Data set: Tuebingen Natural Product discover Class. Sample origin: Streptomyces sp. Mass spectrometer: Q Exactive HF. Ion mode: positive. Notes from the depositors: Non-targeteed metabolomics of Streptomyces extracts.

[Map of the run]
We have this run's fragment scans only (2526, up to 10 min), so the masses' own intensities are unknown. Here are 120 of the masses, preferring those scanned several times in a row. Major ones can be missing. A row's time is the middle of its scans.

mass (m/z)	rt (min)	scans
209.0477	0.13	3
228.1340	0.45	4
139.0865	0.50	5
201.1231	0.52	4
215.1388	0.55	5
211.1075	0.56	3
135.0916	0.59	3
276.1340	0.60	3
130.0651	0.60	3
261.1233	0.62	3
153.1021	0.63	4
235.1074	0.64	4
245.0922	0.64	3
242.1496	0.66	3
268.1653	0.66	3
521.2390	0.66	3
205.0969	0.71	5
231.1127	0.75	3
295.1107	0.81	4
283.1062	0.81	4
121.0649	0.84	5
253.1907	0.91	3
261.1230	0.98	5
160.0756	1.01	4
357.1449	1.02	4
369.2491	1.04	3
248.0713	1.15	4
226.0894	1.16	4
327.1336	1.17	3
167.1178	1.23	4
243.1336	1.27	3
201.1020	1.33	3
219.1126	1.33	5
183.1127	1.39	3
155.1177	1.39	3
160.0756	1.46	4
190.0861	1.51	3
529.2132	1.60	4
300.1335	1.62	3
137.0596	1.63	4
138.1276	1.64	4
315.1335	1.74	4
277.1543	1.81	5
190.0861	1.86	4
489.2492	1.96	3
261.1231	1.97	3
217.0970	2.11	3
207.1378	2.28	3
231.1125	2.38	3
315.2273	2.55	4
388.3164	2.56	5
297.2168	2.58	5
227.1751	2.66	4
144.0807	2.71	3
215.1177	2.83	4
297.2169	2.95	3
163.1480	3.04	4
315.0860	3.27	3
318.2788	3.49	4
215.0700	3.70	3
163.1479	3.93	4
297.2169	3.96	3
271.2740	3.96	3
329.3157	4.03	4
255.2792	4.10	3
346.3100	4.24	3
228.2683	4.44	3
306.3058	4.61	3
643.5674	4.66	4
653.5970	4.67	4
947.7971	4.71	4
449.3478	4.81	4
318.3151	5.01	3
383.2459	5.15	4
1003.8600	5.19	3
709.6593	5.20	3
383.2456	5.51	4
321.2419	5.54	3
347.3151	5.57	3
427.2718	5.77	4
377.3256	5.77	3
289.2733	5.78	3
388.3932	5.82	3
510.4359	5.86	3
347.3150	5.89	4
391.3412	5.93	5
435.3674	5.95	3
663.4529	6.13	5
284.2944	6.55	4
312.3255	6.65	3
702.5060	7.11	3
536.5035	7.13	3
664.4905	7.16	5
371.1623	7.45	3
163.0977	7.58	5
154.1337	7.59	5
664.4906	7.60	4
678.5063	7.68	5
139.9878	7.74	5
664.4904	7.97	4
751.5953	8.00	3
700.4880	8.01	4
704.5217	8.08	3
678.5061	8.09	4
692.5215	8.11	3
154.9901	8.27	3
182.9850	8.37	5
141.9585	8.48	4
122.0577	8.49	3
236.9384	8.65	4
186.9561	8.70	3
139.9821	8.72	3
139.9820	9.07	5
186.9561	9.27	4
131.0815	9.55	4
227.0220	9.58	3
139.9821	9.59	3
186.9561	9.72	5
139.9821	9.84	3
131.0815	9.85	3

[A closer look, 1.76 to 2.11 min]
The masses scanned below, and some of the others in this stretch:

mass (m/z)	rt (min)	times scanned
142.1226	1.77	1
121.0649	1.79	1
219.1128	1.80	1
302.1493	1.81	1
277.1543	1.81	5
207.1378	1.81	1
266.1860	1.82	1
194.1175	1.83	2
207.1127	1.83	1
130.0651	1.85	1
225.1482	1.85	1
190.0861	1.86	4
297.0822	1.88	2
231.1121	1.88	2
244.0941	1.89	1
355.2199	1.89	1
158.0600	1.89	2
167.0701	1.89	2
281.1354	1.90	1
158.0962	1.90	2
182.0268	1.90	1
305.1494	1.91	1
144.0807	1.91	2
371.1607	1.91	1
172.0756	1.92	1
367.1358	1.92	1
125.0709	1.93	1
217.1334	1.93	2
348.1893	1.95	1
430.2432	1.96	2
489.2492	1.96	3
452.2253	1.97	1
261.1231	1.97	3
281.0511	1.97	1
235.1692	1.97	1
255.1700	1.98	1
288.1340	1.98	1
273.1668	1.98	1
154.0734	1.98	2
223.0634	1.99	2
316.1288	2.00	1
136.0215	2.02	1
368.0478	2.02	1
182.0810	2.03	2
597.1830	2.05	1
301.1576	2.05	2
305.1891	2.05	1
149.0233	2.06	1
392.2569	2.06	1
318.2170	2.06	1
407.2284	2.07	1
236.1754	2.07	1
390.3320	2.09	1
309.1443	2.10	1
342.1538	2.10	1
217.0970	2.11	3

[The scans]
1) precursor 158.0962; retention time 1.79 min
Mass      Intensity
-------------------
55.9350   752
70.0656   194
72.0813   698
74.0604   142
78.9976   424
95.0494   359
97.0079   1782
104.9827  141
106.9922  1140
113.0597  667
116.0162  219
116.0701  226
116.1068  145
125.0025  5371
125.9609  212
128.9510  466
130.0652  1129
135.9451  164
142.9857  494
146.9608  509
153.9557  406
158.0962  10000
Losses from the precursor: C2H4 to 130.0652. Low-mass fragments fit 130.0652 C9H8N+. Commonly read as 130.0652 (indole methylene), though other structures fit. No confident formula. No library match.

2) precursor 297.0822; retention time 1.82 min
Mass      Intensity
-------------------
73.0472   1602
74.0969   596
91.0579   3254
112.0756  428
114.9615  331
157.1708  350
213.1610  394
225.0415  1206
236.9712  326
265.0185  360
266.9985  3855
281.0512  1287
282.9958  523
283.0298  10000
Likely iron adduct ion: FeC10H25O4S+.

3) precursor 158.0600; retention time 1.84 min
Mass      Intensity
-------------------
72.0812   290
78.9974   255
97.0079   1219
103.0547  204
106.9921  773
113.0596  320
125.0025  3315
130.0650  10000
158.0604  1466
[M+H-H2O]+ of C10H9NO2, probably Indole-3-acetic acid, O=C(O)Cc1c[nH]c2ccccc12.
Ranked candidates for C10H9NO2 [M+H-H2O]+: 0.80 Indole-3-acetic acid, O=C(O)Cc1c[nH]c2ccccc12; 0.20 other
Peak formulas, by exact mass: 130.0650 C9H8N+ indolylmethyl (quinolinium); 158.0604 C10H8NO+ (precursor)

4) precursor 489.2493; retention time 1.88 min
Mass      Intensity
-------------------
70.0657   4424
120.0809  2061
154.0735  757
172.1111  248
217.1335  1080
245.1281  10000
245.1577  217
Composition C28H33N4O4+; not identified further. Likely class: Carboxylic acids and derivatives.
Peak formulas, by exact mass: 70.0657 C4H8N+; 120.0809 C8H10N+; 217.1335 C13H17N2O+; 245.1281 C14H17N2O2+

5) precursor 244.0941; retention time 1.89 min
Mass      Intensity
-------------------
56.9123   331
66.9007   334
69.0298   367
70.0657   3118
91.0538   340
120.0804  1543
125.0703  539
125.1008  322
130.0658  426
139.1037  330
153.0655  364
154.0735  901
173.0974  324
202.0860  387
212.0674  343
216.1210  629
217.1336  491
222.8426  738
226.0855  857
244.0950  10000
Losses from the precursor: CH4O to 212.0674. Low-mass fragments fit 120.0804 C8H10N+. Commonly read as 120.0804 (phenylalanine immonium), though other structures fit. No confident formula. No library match.

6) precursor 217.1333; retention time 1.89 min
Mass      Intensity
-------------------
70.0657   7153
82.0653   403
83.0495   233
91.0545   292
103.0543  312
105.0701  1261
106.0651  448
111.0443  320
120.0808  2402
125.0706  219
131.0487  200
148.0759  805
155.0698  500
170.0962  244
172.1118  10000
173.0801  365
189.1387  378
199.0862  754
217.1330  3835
Composition C13H17N2O+; not identified further. May be an in-source fragment.
Peak formulas, by exact mass: 70.0657 C4H8N+; 82.0653 C5H8N+; 105.0701 C8H9+; 106.0651 C7H8N+; 120.0808 C8H10N+ (C5H7NO lost); 148.0759 C9H10NO+ (C4H7N lost); 172.1118 C12H14N+ (CH3NO lost); 217.1330 C13H17N2O+ (precursor)

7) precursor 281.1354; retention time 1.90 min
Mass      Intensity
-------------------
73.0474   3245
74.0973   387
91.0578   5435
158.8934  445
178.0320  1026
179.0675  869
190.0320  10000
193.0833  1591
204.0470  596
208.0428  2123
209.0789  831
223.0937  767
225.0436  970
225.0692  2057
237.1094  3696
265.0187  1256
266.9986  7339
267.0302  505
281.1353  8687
Reads as siloxane background ion. This scan alone may not settle the call.

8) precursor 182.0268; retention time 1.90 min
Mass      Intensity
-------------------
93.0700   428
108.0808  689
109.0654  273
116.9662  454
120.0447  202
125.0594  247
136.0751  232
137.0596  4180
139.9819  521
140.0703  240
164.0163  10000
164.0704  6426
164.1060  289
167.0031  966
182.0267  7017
Ion formula probably C8H8NO2S+. This spectrum alone may not be enough to confirm it.

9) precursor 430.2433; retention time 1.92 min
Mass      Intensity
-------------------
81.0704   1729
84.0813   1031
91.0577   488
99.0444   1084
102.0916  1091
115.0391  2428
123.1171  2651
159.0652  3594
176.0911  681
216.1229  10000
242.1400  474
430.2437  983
Tentatively COC(=O)CCC(=O)OCCN1C(C)(C)CC(OC(=O)CCC(=O)OC)CC1(C)C (C21H35NO8, [M+H]+). Likely class: Carboxylic acids and derivatives.
Ranked candidates for C21H35NO8 [M+H]+: 0.61 COC(=O)CCC(=O)OCCN1C(C)(C)CC(OC(=O)CCC(=O)OC)CC1(C)C; 0.39 other
Peak formulas, by exact mass: 81.0704 C6H9+; 84.0813 C5H10N+; 99.0444 C5H7O2+; 102.0916 C5H12NO+; 115.0391 C5H7O3+; 123.1171 C9H15+; 159.0652 C7H11O4+; 176.0911 C7H14NO4+; 216.1229 C10H18NO4+; 430.2437 C21H36NO8+ (precursor)

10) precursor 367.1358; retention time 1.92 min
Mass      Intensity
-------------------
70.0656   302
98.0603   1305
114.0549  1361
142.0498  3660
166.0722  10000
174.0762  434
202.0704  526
Tentative formulas, best first: C14H19N6O6+, score 0.69. The first would be C14H18N6O6 as [M+H]+. Assuming C14H19N6O6+: assigned product ions: 202.0704 C8H12NO5+, 174.0762 C7H12NO4+, 166.0722 C6H8N5O+, 142.0498 C6H8NO3+, 114.0549 C5H8NO2+, 98.0603 C5H8NO+. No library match.

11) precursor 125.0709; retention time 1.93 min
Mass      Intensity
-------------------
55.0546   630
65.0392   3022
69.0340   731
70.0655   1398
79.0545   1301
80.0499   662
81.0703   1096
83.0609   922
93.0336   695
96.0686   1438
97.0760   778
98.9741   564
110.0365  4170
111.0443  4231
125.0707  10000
Composition C6H9N2O+; not identified further.

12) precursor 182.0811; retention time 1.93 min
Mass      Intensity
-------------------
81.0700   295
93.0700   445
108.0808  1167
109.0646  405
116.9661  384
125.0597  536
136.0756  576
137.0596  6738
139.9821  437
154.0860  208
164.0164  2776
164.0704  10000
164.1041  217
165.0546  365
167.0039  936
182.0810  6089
C9H12NO3+; most likely C9H11NO3 as [M+H]+. No structure assigned.
Ranked candidates for C9H11NO3 [M+H]+: 0.15 2-amino-1-(2,5-dihydroxy-4-methylphenyl)ethanone, Cc1cc(O)c(C(=O)CN)cc1O; 0.06 2-amino-1-(4-hydroxy-3-methoxyphenyl)ethanone, COc1cc(C(=O)CN)ccc1O; 0.05 2-amino-1-(2,4-dihydroxy-3-methylphenyl)ethanone, Cc1c(O)ccc(C(=O)CN)c1O; 0.04 2-amino-1-(3,4-dihydroxy-5-methylphenyl)ethanone, Cc1cc(C(=O)CN)cc(O)c1O; 0.03 2-amino-1-(2,4-dihydroxy-5-methylphenyl)ethanone, Cc1cc(C(=O)CN)c(O)cc1O; 0.67 other
Peak formulas, by exact mass: 93.0700 C7H9+ (C2H3NO3 lost); 108.0808 C7H10N+ (C2H2O3 lost); 109.0646 C7H9O+ (C2H3NO2 lost); 125.0597 C7H9O2+ (C2H3NO lost); 136.0756 C8H10NO+ (CH2O2 lost); 137.0596 C8H9O2+ (CH3NO lost); 164.0704 C9H10NO2+ (H2O lost); 182.0810 C9H12NO3+ (precursor)

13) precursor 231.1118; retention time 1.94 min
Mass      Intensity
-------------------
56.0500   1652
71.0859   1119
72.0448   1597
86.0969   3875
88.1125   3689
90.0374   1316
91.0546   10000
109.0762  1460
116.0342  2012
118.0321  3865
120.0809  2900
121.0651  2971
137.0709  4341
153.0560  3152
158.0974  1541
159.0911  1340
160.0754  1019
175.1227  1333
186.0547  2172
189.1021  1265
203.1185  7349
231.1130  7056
Composition C13H15N2O2+; not identified further. May be an in-source fragment.
Peak formulas, by exact mass: 56.0500 C3H6N+; 71.0859 C5H11+; 72.0448 C3H6NO+; 91.0546 C7H7+; 109.0762 C6H9N2+; 120.0809 C8H10N+; 121.0651 C8H9O+; 137.0709 C7H9N2O+ (C6H6O lost); 158.0974 C11H12N+ (C2H3NO2 lost); 159.0911 C10H11N2+ (C3H4O2 lost); 160.0754 C10H10NO+ (C3H5NO lost); 175.1227 C11H15N2+ (C2O2 lost); 186.0547 C11H8NO2+ (C2H7N lost); 189.1021 C11H13N2O+ (C2H2O lost); 203.1185 C12H15N2O+ (CO lost); 231.1130 C13H15N2O2+ (precursor)

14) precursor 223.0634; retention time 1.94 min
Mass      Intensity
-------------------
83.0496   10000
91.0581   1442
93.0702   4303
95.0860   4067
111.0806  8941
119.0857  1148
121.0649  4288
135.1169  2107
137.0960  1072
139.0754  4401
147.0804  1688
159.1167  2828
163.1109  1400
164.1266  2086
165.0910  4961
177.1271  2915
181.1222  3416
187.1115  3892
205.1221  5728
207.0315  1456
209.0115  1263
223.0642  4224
Low-mass fragments fit 121.0649 C8H9O+, 119.0857 C9H11+, 111.0806 C7H11O+, 95.0860 C7H11+, 93.0702 C7H9+, 83.0496 C5H7O+. No confident formula. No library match.

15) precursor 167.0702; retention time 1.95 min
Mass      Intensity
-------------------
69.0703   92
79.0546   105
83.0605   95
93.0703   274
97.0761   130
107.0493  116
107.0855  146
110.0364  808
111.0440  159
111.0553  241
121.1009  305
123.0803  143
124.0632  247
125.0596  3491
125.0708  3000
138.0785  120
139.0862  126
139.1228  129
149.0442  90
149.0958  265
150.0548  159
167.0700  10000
Tentatively Acetovanillone, COc1cc(C(C)=O)ccc1O or a related isomer (C9H10O3, [M+H]+).
Ranked candidates for C9H10O3 [M+H]+: 0.33 Acetovanillone, COc1cc(C(C)=O)ccc1O; 0.22 COc1ccc(C(C)=O)cc1O; 0.45 other
Peak formulas, by exact mass: 93.0703 C7H9+ (C2H2O3 lost); 110.0364 C6H6O2+•; 111.0440 C6H7O2+ (C3H4O lost); 123.0803 C8H11O+ (CO2 lost); 125.0596 C7H9O2+ (C2H2O lost); 167.0700 C9H11O3+ (precursor)

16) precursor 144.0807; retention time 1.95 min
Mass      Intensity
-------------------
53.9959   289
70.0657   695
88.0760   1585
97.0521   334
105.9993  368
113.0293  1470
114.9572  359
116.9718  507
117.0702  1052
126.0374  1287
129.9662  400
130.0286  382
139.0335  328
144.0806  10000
Composition C10H10N+; not identified further.

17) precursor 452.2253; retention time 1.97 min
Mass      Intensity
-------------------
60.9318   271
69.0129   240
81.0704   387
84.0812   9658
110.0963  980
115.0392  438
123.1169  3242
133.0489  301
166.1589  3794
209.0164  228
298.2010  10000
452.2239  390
Elutes with scan 9, and the two masses fit one molecule, C21H35NO8, as [M+H]+ there and [M+Na]+ here. Tentatively COC(=O)CCC(=O)OCCN1C(C)(C)CC(OC(=O)CCC(=O)OC)CC1(C)C (C21H35NO8, [M+Na]+).
Ranked candidates for C21H35NO8 [M+Na]+: 0.52 COC(=O)CCC(=O)OCCN1C(C)(C)CC(OC(=O)CCC(=O)OC)CC1(C)C; 0.48 other
Peak formulas, by exact mass: 84.0812 C5H10N+; 110.0963 C7H12N+; 115.0392 C5H7O3+; 123.1169 C9H15+; 166.1589 C11H20N+; 298.2010 C16H28NO4+; 452.2239 C21H35NNaO8+ (precursor)

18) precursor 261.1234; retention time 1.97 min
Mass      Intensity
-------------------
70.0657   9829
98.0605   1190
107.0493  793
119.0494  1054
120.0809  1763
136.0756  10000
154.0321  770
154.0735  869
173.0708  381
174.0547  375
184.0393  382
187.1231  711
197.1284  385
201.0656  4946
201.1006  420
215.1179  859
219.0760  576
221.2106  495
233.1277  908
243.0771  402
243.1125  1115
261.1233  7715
Tentatively cyclo(tyrosyl-prolyl), O=C1NC(Cc2ccc(O)cc2)C(=O)N2CCCC12 or a related isomer (C14H16N2O3, [M+H]+).
Peak formulas, by exact mass: 70.0657 C4H8N+; 98.0605 C5H8NO+; 107.0493 C7H7O+; 119.0494 C8H7O+; 120.0809 C8H10N+; 136.0756 C8H10NO+; 187.1231 C12H15N2+ (C2H2O3 lost); 201.0656 C11H9N2O2+ (C3H8O lost); 215.1179 C13H15N2O+ (CH2O2 lost); 219.0760 C11H11N2O3+ (C3H6 lost); 233.1277 C13H17N2O2+ (CO lost); 243.1125 C14H15N2O2+ (H2O lost); 261.1233 C14H17N2O3+ (precursor)

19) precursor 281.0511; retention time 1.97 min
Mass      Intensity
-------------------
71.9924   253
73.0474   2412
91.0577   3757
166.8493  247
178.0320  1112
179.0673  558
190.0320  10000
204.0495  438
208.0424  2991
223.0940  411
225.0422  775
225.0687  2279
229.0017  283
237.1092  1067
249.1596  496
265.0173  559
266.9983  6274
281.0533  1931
Reads as siloxane background ion. This scan alone may not settle the call.

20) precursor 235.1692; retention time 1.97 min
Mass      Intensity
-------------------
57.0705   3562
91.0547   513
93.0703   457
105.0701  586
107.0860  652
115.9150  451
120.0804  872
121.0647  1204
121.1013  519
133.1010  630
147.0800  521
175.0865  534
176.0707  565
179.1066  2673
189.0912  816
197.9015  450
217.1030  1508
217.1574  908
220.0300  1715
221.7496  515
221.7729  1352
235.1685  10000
Losses from the precursor: C4H8 to 179.1066. Low-mass fragments fit 133.1010 C10H13+, 121.1013 C9H13+, 121.0647 C8H9O+, 107.0860 C8H11+, 105.0701 C8H9+, 93.0703 C7H9+, 91.0547 C7H7+. No confident formula. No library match.

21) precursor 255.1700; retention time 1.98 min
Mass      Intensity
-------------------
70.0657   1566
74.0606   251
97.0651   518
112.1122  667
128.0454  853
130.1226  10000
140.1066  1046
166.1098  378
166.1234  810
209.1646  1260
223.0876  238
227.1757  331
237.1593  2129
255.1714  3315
C13H23N2O3+; most likely C13H22N2O3 as [M+H]+. No structure assigned.
Peak formulas, by exact mass: 70.0657 C4H8N+; 97.0651 C6H9O+; 112.1122 C7H14N+; 130.1226 C7H16NO+; 140.1066 C8H14NO+; 166.1234 C10H16NO+ (C3H7NO2 lost); 209.1646 C12H21N2O+ (CH2O2 lost); 237.1593 C13H21N2O2+ (H2O lost); 255.1714 C13H23N2O3+ (precursor)

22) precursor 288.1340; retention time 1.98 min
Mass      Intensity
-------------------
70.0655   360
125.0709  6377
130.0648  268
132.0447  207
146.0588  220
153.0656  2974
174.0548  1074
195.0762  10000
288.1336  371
Composition C15H18N3O3+; not identified further.
Peak formulas, by exact mass: 125.0709 C6H9N2O+; 153.0656 C7H9N2O2+; 174.0548 C10H8NO2+; 195.0762 C9H11N2O3+ (C6H7N lost); 288.1336 C15H18N3O3+ (precursor)

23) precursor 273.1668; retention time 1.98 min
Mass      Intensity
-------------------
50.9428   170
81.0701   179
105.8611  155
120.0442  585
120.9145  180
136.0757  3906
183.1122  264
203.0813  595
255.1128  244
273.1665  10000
Low-mass fragments fit 136.0757 C8H10NO+, 120.0442 C7H6NO+. Commonly read as 136.0757 (tyrosine immonium), though other structures fit. No confident formula. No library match.

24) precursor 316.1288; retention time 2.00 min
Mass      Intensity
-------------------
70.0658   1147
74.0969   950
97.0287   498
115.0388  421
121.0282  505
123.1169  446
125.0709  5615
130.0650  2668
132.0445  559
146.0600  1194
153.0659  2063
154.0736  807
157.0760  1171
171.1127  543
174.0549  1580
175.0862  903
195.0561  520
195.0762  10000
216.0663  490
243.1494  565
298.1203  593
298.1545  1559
C16H18N3O4+; most likely C16H17N3O4 as [M+H]+. No structure assigned.
Ranked candidates for C16H17N3O4 [M+H]+: 0.08 Asperochramide D, O=C1NC(CC2(O)C(=O)Nc3ccccc32)C(=O)N2CCCC12; 0.04 O=CNc1ccccc1C(=O)CC1NC(=O)C2CCCN2C1=O (in silico); 0.88 other
Peak formulas, by exact mass: 70.0658 C4H8N+; 74.0969 C4H12N+; 97.0287 C5H5O2+; 115.0388 C5H7O3+; 121.0282 C7H5O2+; 125.0709 C6H9N2O+; 130.0650 C9H8N+; 132.0445 C8H6NO+; 146.0600 C9H8NO+; 153.0659 C7H9N2O2+; 157.0760 C10H9N2+; 174.0549 C10H8NO2+; 175.0862 C10H11N2O+; 195.0561 C12H7N2O+; 195.0762 C9H11N2O3+; 216.0663 C12H10NO3+

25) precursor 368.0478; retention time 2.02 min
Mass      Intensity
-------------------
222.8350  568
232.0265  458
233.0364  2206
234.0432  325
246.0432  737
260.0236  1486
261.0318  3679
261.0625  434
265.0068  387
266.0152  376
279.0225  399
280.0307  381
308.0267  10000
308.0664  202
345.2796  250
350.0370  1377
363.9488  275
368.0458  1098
Losses from the precursor: H2O to 350.0370, C2H4O2 to 308.0267. No confident formula. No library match.

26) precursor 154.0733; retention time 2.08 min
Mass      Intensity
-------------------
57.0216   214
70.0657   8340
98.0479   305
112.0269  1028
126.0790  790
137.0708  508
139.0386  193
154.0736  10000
Losses from the precursor: C3H6 to 112.0269. Low-mass fragments fit 137.0708 C7H9N2O+. No confident formula. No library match.

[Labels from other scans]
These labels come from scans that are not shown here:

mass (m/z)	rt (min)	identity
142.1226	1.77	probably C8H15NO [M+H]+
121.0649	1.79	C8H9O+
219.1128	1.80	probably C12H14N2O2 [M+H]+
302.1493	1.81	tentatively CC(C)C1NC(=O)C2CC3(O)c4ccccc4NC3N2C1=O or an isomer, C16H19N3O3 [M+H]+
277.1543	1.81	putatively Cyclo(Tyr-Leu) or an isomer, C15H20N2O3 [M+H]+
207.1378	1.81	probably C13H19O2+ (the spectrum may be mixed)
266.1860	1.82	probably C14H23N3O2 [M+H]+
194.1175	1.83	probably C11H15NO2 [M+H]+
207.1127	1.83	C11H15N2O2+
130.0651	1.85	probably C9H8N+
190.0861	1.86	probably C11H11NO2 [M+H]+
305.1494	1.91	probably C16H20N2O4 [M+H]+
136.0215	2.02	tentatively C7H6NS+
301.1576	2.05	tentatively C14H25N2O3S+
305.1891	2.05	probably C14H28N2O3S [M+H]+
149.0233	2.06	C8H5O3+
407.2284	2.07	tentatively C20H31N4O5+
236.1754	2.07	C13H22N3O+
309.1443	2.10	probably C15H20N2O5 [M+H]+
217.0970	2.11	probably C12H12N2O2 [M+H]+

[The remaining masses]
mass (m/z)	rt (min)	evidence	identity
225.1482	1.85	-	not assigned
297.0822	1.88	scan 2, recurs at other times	probably an iron adduct ion (perhaps background, or a peak's tail)
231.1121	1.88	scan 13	C13H15N2O2+
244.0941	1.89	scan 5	not assigned
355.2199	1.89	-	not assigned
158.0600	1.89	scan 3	likely Indole-3-acetic acid, C10H9NO2 [M+H-H2O]+
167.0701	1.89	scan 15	tentatively Acetovanillone or an isomer, C9H10O3 [M+H]+
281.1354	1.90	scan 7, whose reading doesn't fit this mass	not assigned
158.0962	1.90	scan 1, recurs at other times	not assigned (perhaps background, or a peak's tail)
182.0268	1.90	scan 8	tentatively C8H8NO2S+
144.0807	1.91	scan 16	probably C10H10N+
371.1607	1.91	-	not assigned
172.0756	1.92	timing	probably [M+H-H2O]+ of the molecule that gives 190.0861 (C11H11NO2)
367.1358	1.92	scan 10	not assigned
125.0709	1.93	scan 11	probably C6H9N2O+
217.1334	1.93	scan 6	C13H17N2O+
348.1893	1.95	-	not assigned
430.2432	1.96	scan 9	tentatively COC(=O)CCC(=O)OCCN1C(C)(C)CC(OC(=O)CCC(=O)OC)CC1(C)C, C21H35NO8 [M+H]+, usually a lab contaminant
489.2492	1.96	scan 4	C28H33N4O4+
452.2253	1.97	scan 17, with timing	probably [M+Na]+ of the molecule that gives 430.2432 (C21H35NO8), usually a lab contaminant
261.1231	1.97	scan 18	tentatively cyclo(tyrosyl-prolyl) or an isomer, C14H16N2O3 [M+H]+
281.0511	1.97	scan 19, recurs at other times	probably a siloxane background ion (perhaps background, or a peak's tail)
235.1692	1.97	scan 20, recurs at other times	not assigned (perhaps background, or a peak's tail)
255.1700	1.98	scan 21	probably C13H22N2O3 [M+H]+
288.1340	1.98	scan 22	C15H18N3O3+
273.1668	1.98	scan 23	not assigned
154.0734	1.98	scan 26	not assigned
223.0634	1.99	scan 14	not assigned
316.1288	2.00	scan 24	probably C16H17N3O4 [M+H]+
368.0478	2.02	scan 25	not assigned
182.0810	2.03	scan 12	probably C9H11NO3 [M+H]+
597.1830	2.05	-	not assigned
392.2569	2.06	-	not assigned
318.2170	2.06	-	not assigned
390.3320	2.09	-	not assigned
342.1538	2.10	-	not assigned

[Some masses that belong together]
- At 1.86 min, 2 masses probably come from one molecule, C11H11NO2: 190.0861 [M+H]+ and 172.0756 [M+H-H2O]+.
- At 1.96 min, 2 masses probably come from one molecule, tentatively COC(=O)CCC(=O)OCCN1C(C)(C)CC(OC(=O)CCC(=O)OC)CC1(C)C (C21H35NO8), usually a lab contaminant: 430.2432 [M+H]+ and 452.2253 [M+Na]+.